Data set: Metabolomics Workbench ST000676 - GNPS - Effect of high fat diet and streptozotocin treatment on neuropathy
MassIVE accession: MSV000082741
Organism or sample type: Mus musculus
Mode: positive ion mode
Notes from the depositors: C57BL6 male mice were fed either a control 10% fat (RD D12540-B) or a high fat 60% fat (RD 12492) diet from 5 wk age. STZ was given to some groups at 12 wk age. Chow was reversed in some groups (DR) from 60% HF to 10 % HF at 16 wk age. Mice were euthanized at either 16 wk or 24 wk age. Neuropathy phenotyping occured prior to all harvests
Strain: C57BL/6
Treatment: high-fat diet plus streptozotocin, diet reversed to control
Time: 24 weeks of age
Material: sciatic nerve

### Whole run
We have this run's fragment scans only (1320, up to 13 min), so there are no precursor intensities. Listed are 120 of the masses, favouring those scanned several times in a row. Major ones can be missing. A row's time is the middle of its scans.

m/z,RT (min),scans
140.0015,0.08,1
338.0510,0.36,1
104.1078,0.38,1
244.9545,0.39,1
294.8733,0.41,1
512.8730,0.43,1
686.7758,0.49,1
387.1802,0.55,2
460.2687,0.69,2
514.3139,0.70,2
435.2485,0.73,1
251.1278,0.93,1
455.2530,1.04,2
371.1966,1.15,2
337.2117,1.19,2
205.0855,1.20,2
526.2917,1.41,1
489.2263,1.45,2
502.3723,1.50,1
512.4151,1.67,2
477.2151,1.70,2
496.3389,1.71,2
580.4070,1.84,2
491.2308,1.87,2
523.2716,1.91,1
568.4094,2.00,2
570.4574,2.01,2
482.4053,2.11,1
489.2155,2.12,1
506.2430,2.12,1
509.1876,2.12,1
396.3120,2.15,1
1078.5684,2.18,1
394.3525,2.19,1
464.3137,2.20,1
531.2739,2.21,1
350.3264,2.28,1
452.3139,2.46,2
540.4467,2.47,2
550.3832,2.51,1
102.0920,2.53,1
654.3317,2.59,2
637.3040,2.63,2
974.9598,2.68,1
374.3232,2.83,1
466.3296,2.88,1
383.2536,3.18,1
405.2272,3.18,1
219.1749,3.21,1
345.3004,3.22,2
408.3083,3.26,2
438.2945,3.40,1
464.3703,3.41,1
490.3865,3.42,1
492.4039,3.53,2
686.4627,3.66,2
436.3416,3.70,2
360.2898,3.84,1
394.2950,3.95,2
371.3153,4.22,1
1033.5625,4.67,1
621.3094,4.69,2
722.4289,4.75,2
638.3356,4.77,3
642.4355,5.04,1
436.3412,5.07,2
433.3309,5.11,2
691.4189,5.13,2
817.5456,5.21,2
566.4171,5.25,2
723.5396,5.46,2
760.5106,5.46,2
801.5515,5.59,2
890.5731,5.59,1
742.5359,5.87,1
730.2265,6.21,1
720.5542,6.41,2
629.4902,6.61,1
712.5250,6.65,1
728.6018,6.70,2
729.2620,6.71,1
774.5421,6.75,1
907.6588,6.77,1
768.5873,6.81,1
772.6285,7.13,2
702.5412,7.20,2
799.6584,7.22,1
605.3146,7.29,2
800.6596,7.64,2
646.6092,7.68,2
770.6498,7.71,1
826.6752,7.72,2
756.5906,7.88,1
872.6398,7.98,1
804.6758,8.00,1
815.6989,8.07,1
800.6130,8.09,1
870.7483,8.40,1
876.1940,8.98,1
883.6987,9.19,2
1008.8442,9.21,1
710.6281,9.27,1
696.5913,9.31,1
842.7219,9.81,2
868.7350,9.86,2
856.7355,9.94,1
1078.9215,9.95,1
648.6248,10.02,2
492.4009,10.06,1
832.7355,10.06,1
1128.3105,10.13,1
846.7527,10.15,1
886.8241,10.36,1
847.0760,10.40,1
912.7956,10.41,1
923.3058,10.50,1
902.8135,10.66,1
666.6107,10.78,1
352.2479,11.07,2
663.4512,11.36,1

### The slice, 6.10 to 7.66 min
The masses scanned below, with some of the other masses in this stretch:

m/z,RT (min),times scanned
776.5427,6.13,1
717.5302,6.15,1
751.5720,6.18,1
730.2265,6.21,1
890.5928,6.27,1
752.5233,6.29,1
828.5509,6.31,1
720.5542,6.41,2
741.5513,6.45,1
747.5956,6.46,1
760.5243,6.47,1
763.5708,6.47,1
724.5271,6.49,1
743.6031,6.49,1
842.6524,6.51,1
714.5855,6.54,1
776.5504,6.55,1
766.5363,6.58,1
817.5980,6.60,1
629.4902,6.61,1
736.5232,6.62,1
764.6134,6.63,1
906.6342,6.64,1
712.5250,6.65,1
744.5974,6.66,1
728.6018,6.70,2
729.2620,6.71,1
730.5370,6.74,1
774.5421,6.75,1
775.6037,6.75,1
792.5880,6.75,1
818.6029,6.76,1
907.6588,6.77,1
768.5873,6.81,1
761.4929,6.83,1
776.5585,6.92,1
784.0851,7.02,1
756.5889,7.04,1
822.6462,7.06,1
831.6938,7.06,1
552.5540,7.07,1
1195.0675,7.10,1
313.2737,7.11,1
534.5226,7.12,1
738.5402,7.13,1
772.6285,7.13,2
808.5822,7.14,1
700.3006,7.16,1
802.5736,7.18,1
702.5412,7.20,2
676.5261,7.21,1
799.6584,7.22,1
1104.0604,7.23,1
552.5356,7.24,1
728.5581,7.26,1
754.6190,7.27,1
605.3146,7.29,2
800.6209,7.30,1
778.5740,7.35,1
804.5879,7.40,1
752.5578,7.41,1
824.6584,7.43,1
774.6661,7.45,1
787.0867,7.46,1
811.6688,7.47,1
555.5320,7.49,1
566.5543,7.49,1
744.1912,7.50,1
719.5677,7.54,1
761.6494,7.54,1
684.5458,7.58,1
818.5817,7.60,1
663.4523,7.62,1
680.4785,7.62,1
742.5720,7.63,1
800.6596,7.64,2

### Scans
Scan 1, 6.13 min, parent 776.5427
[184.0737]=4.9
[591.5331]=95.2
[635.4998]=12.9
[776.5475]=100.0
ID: Level 3: PS 35:1 | C41H78NO10P | [M+H]+. Sum composition; the individual chains are not resolved.
Annotated peaks: 776.5475 = C41H79NO10P+ (precursor); 635.4998 = C35H72O7P+; 591.5331 = C38H71O4+

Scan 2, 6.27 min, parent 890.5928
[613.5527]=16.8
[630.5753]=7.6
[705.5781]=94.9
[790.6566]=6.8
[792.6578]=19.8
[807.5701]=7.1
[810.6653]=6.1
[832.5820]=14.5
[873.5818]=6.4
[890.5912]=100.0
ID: PS 44:7, C50H84NO10P, [M+H]+; phosphatidylserine by its class-specific fragments.
Annotated peaks: 890.5912 = C50H85NO10P+ (precursor); 832.5820 = C48H83NO8P+; 613.5527 = C41H73O3+

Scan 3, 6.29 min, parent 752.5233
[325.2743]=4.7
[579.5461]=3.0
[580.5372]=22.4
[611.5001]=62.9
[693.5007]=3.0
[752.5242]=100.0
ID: Fragments are those of a phosphatidylethanolamine. Mass fits PE 37:5, C42H74NO8P, as [M+H]+.
Annotated peaks: 752.5242 = C42H75NO8P+ (precursor); 325.2743 = C20H37O3+

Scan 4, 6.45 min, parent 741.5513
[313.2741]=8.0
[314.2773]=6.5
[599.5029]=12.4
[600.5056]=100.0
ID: Best ion formula, uncertain: C41H78N2O7P+. Another ion of the same compound would help confirm this. Estimated probability 0.64.
Annotated peaks: 313.2741 = C19H37O3+

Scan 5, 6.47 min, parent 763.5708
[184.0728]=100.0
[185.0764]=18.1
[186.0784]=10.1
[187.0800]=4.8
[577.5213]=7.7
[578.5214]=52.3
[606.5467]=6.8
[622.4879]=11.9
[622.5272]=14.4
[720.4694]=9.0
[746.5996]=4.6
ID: Best ion formula, uncertain: C42H81N2NaO6P+. Another ion of the same compound would help confirm this. Estimated probability 0.60.

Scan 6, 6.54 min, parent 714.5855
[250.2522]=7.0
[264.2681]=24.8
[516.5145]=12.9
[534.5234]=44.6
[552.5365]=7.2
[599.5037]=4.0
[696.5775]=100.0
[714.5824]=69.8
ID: C41H79NO8, [M+H]+: HexCer 18:1;O2/17:0 or an isomer (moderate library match). Belongs to hexosylceramide.
Annotated peaks: 714.5824 = C41H80NO8+ (precursor); 696.5775 = C41H78NO7+; 534.5234 = C35H68NO2+; 516.5145 = C35H66NO+; 264.2681 = C18H34N+

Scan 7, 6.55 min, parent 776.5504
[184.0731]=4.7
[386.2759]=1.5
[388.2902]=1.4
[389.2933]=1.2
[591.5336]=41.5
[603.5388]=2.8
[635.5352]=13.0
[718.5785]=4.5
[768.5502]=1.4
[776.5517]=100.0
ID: Best ion formula, uncertain: C45H77NO7P+. What was isolated is the M+2 isotope of that ion. Estimated probability 0.61.

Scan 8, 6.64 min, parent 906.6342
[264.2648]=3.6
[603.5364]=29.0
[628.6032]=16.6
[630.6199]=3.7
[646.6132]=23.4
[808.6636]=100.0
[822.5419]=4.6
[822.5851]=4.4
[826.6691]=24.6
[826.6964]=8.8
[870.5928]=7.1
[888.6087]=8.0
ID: Ion C48H92NO12S+, likely [M+H]+ of C48H91NO12S; structure open. Estimated probability 0.95. Class: Sphingolipids.
Annotated peaks: 822.5419 = C42H80NO12S+; 808.6636 = C48H90NO8+; 646.6132 = C42H80NO3+

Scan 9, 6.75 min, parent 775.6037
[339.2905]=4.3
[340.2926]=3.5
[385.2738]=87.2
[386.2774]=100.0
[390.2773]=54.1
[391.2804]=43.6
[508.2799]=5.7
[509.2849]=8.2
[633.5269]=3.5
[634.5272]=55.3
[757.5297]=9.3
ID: Best ion formula, uncertain: C43H85NO8P+. What was isolated is the M+1 isotope of that ion.

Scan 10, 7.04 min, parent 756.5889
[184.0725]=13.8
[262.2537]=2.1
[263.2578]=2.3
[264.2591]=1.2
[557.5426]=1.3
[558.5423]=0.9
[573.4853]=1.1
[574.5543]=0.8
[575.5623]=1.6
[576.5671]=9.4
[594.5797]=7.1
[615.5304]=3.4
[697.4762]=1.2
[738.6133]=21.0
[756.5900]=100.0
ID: Best ion formula, uncertain: C43H83NO7P+. Estimated probability 0.54.
Annotated peaks: 756.5900 = C43H83NO7P+ (precursor); 594.5797 = C38H76NO3+; 573.4853 = C37H65O4+; 558.5423 = C34H72NO4+; 262.2537 = C18H32N+; 184.0725 = C5H15NO4P+

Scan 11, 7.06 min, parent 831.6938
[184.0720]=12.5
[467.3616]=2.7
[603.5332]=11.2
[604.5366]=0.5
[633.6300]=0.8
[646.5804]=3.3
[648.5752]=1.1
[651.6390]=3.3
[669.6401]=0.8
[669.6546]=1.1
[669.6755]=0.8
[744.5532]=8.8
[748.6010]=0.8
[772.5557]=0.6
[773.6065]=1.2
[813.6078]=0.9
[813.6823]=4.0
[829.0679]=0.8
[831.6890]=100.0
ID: Best ion formula, uncertain: C47H96N2O7P+. Estimated probability 0.63.
Annotated peaks: 831.6890 = C47H96N2O7P+ (precursor); 813.6823 = C47H94N2O6P+; 651.6390 = C41H83N2O3+; 467.3616 = C23H52N2O5P+

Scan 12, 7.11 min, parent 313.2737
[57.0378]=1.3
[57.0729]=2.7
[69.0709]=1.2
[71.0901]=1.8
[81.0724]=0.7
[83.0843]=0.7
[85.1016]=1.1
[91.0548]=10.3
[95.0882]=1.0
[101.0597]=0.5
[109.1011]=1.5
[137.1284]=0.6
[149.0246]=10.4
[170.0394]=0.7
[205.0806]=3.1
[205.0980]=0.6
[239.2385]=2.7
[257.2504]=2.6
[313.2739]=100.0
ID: Best ion formula, uncertain: C19H37O3+. May be an in-source fragment.

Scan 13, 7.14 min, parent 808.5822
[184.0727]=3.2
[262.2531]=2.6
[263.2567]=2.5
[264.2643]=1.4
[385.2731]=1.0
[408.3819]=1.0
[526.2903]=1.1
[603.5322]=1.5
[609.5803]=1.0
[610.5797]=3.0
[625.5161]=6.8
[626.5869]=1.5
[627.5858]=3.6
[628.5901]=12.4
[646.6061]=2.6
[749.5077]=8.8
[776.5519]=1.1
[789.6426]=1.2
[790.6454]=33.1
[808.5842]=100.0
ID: Best ion formula, uncertain: C44H84NNaO8P+.

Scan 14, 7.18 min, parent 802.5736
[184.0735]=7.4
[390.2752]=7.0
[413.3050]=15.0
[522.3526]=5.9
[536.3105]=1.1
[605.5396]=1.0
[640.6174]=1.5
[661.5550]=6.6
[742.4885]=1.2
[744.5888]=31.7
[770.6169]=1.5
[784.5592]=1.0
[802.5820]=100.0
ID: Ion formula C47H81NO7P+; adduct and structure open.

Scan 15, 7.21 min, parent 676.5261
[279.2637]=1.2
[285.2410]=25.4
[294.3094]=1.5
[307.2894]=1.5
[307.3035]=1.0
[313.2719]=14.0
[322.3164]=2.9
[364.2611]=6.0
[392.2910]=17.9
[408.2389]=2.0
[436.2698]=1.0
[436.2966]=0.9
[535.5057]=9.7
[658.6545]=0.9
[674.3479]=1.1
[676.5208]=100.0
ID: Level 3: related to PE O-36:2, with -C4H6 (-54.0470 Da). 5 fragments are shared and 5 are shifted. Likely C37H74NO7P, observed as [M+H]+. The formula is firmer than the structure.
Annotated peaks: 676.5208 = C37H75NO7P+ (precursor); 535.5057 = C35H67O3+; 392.2910 = C20H43NO4P+; 313.2719 = C19H37O3+; 285.2410 = C17H33O3+

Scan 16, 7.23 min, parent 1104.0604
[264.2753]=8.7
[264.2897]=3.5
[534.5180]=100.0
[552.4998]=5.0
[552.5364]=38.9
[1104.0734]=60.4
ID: Best ion formula, uncertain: C70H139N2O6+. Much of the strong signal is not assigned to this ion.

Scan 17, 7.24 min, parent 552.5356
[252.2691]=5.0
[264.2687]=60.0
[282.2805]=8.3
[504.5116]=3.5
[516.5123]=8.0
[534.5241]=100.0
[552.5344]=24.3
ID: Fragments are those of a ceramide. Mass fits Cer 18:1;O2/17:0, C35H69NO3, as [M+H]+. Double-bond positions are not determined.
Annotated peaks: 552.5344 = C35H70NO3+ (precursor); 534.5241 = C35H68NO2+; 516.5123 = C35H66NO+; 282.2805 = C18H36NO+; 264.2687 = C18H34N+; 252.2691 = C17H34N+

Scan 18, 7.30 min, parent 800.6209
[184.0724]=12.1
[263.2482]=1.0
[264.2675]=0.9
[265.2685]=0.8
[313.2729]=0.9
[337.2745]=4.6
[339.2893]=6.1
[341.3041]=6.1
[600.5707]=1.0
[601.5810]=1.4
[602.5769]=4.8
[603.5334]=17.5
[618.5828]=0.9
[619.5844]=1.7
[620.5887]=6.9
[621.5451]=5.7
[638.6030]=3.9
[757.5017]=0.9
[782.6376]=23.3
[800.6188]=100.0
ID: Level 4: C45H86NO10+.
Annotated peaks: 800.6188 = C45H86NO10+ (precursor); 638.6030 = C44H78O2+•; 621.5451 = C39H73O5+; 620.5887 = C44H76O+•; 619.5844 = C44H75O+; 603.5334 = C39H71O4+; 602.5769 = C36H76NO5+; 600.5707 = C40H74NO2+; 341.3041 = C21H41O3+; 339.2893 = C21H39O3+; 337.2745 = C21H37O3+

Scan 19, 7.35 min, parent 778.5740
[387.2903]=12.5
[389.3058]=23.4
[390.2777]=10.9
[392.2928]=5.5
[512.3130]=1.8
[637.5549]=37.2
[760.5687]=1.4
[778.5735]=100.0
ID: Ion formula C45H81NO7P+; adduct and structure open. Estimated probability 0.99. Class: Glycerophospholipids.
Annotated peaks: 778.5735 = C45H81NO7P+ (precursor); 512.3130 = C27H47NO6P+; 389.3058 = C25H41O3+; 387.2903 = C25H39O3+

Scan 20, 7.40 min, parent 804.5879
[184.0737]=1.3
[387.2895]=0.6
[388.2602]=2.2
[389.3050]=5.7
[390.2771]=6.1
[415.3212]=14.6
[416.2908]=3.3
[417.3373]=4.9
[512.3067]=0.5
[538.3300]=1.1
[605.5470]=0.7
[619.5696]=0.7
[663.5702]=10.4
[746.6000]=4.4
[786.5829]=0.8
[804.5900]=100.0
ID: Ion formula C47H83NO7P+; adduct and structure open. Estimated probability 0.97. Class: Glycerophospholipids.
Annotated peaks: 804.5900 = C47H83NO7P+ (precursor); 786.5829 = C47H81NO6P+; 746.6000 = C46H83O5P+•; 538.3300 = C29H49NO6P+; 417.3373 = C27H45O3+; 416.2908 = C22H43NO4P+; 415.3212 = C27H43O3+; 389.3050 = C25H41O3+; 388.2602 = C20H39NO4P+; 387.2895 = C25H39O3+; 184.0737 = C5H15NO4P+

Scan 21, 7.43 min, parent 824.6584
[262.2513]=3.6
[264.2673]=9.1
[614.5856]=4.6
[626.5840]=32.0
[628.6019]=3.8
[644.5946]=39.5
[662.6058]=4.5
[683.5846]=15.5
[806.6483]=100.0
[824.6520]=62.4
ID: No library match. No confident formula. Precursor loses H2O to 806.6483, C6H12O6 to 644.5946.

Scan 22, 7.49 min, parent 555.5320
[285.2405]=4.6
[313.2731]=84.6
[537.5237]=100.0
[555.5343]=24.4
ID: Ion formula C35H71O4+; adduct and structure open. Estimated probability 1.00. Class: Glycerolipids.
Annotated peaks: 555.5343 = C35H71O4+ (precursor); 537.5237 = C35H69O3+; 313.2731 = C19H37O3+

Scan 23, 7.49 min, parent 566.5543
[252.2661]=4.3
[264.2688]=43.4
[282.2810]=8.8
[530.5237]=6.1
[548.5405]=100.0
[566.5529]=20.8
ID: Ion C36H72NO3+, likely [M+H]+ of C36H71NO3; structure open. Estimated probability 0.97. Class: Sphingolipids.
Annotated peaks: 566.5529 = C36H72NO3+ (precursor); 548.5405 = C36H70NO2+; 282.2810 = C18H36NO+; 264.2688 = C18H34N+

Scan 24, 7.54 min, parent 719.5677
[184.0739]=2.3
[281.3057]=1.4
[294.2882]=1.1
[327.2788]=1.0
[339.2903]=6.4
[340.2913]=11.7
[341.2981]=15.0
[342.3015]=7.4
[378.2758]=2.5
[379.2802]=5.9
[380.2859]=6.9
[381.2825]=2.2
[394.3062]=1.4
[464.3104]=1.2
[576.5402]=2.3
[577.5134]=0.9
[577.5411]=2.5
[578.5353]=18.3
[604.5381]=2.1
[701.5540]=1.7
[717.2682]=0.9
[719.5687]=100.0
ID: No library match. Ranked ion formulas (unconfirmed): C39H80N2O7P+, score 0.90. The first would be C39H79N2O7P as [M+H]+. If C39H80N2O7P+: fragment formulas: 577.5411 C33H74N2O3P+, 394.3062 C20H45NO4P+, 378.2758 C19H41NO4P+, 327.2788 C22H35N2+, 184.0739 C5H15NO4P+.

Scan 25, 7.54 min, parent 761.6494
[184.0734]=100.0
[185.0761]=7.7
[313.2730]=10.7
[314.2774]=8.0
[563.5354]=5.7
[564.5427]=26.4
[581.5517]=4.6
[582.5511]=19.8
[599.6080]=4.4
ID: SM 38:0;O2, C43H89N2O6P, [M+H]+; sphingomyelin by its class-specific fragments.
Annotated peaks: 599.6080 = C37H79N2O3+; 313.2730 = C19H37O3+; 184.0734 = C5H15NO4P+

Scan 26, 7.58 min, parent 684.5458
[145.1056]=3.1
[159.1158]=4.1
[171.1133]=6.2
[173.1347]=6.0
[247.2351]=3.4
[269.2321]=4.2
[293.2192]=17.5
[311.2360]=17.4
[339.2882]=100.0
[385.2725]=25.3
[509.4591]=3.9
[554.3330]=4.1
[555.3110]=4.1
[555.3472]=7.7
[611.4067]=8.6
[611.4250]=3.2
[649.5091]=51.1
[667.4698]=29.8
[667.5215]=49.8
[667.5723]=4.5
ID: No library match. No confident formula. Precursor loses NH3 to 667.5215, H2O + NH3 to 649.5091.

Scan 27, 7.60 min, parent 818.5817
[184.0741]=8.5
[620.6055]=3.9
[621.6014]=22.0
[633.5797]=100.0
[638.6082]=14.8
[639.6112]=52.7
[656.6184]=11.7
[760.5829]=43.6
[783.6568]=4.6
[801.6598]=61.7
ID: Ion C44H85NO10P+, likely [M+H]+ of C44H84NO10P; structure open. Estimated probability 0.97. Class: Glycerophospholipids.
Annotated peaks: 760.5829 = C42H83NO8P+; 656.6184 = C40H82NO5+; 638.6082 = C40H80NO4+; 633.5797 = C41H77O4+; 184.0741 = C5H15NO4P+

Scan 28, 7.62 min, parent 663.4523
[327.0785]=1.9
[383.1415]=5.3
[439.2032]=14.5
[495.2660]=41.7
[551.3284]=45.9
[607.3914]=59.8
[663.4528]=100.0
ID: C42H63O4P, seen as [M+H]+. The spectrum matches Tris(2,4-di-tert-butylphenyl)phosphate, CC(C)(C)c1ccc(OP(=O)(Oc2ccc(C(C)(C)C)cc2C(C)(C)C)Oc2ccc(C(C)(C)C)cc2C(C)(C)C)c(C(C)(C)C)c1 (MSI level 2). (Organic acids and derivatives / Organic phosphoric acids and derivatives).
Annotated peaks: 663.4528 = C42H64O4P+ (precursor); 607.3914 = C38H56O4P+; 551.3284 = C34H48O4P+; 495.2660 = C30H40O4P+; 439.2032 = C26H32O4P+; 383.1415 = C22H24O4P+

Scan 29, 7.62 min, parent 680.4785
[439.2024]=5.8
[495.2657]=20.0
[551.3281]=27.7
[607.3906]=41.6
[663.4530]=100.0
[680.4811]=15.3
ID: Appears at about the same time as scan 28, and the two masses fit one molecule, C42H63O4P, as [M+H]+ there and [M+NH4]+ here. [M+NH4]+ of C42H63O4P; best candidate, uncertain: Tris(2,4-di-tert-butylphenyl)phosphate, CC(C)(C)c1ccc(OP(=O)(Oc2ccc(C(C)(C)C)cc2C(C)(C)C)Oc2ccc(C(C)(C)C)cc2C(C)(C)C)c(C(C)(C)C)c1. Estimated probability 0.61. Class: Organic phosphoric acids and derivatives.
Possible structures for C42H63O4P [M+NH4]+ (probability): Tris(2,4-di-tert-butylphenyl)phosphate, CC(C)(C)c1ccc(OP(=O)(Oc2ccc(C(C)(C)C)cc2C(C)(C)C)Oc2ccc(C(C)(C)C)cc2C(C)(C)C)c(C(C)(C)C)c1 (61%); tris(3,5-ditert-butylphenyl) phosphate, CC(C)(C)c1cc(OP(=O)(Oc2cc(C(C)(C)C)cc(C(C)(C)C)c2)Oc2cc(C(C)(C)C)cc(C(C)(C)C)c2)cc(C(C)(C)C)c1 (4%); something else (35%)
Annotated peaks: 680.4811 = C42H67NO4P+ (precursor); 663.4530 = C42H64O4P+; 607.3906 = C38H56O4P+; 551.3281 = C34H48O4P+; 495.2657 = C30H40O4P+; 439.2024 = C26H32O4P+

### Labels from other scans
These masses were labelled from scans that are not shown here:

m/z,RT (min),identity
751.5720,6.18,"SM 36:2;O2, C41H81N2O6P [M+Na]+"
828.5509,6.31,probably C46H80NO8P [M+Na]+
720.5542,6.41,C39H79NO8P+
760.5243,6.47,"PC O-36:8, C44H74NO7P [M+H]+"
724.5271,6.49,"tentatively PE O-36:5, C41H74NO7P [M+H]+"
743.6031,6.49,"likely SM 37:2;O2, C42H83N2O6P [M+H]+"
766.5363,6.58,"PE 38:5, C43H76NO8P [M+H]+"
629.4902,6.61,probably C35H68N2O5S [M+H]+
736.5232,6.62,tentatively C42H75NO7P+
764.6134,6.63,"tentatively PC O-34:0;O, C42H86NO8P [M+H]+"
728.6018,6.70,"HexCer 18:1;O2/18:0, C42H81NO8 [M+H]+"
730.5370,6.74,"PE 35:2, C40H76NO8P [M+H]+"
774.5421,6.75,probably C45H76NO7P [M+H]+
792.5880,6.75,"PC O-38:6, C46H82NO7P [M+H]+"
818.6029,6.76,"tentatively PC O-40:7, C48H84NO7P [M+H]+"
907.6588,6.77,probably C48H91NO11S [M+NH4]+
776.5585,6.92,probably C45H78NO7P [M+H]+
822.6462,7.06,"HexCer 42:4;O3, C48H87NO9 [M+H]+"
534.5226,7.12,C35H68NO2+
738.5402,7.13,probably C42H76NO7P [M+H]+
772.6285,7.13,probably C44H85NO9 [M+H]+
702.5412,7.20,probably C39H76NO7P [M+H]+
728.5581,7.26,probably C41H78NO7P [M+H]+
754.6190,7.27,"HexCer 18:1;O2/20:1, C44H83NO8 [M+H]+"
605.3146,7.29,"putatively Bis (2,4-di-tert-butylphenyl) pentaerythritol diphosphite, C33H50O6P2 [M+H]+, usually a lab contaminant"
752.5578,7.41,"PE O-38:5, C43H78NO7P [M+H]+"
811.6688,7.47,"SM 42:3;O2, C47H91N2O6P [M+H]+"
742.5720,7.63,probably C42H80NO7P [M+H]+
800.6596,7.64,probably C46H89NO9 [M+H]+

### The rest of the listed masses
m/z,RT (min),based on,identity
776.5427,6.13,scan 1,"PS 35:1, C41H78NO10P [M+H]+"
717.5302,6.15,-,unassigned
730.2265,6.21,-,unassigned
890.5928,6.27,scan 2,"PS 44:7, C50H84NO10P [M+H]+"
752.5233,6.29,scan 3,"PE 37:5, C42H74NO8P [M+H]+"
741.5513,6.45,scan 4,tentatively C41H78N2O7P+
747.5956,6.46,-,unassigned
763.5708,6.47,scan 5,tentatively C42H81N2NaO6P+
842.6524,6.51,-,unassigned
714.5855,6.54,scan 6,"tentatively HexCer 18:1;O2/17:0 or an isomer, C41H79NO8 [M+H]+"
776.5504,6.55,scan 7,perhaps an isotope peak of C45H77NO7P+
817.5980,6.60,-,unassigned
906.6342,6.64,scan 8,probably C48H91NO12S [M+H]+
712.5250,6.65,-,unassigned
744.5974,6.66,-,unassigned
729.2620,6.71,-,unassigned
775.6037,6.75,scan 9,perhaps an isotope peak of C43H85NO8P+
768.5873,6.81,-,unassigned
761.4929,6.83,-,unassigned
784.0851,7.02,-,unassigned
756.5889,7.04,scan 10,tentatively C43H83NO7P+
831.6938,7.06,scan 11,tentatively C47H96N2O7P+
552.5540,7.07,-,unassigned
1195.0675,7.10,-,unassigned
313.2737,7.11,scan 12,tentatively C19H37O3+
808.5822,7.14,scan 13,tentatively C44H84NNaO8P+
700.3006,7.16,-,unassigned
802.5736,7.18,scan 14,probably C47H81NO7P+
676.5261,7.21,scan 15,probably C37H74NO7P [M+H]+
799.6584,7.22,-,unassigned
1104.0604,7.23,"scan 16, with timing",probably [2M+H]+ of the molecule that gives 552.5356 (Cer 18:1;O2/17:0)
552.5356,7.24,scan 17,"Cer 18:1;O2/17:0, C35H69NO3 [M+H]+"
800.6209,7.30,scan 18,C45H86NO10+
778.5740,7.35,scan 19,C45H81NO7P+
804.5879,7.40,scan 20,C47H83NO7P+
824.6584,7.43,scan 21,unassigned
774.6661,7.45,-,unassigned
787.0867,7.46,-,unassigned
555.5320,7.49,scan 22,C35H71O4+
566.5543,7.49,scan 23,probably C36H71NO3 [M+H]+
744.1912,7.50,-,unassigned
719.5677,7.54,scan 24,unassigned
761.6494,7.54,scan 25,"SM 38:0;O2, C43H89N2O6P [M+H]+"
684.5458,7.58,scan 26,unassigned
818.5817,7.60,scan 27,probably C44H84NO10P [M+H]+
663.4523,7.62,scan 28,"putatively Tris(2,4-di-tert-butylphenyl)phosphate, C42H63O4P [M+H]+, usually a lab contaminant"
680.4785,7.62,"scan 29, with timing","probably [M+NH4]+ of the molecule that gives 663.4523 (putatively Tris(2,4-di-tert-butylphenyl)phosphate), usually a lab contaminant"

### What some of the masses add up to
- At 7.24 min, 2 masses probably come from one molecule, Cer 18:1;O2/17:0 (C35H69NO3): 552.5356 [M+H]+ and 1104.0604 [2M+H]+.
- At 7.62 min, 2 masses probably come from one molecule, putatively Tris(2,4-di-tert-butylphenyl)phosphate (C42H63O4P), usually a lab contaminant: 663.4523 [M+H]+ and 680.4785 [M+NH4]+.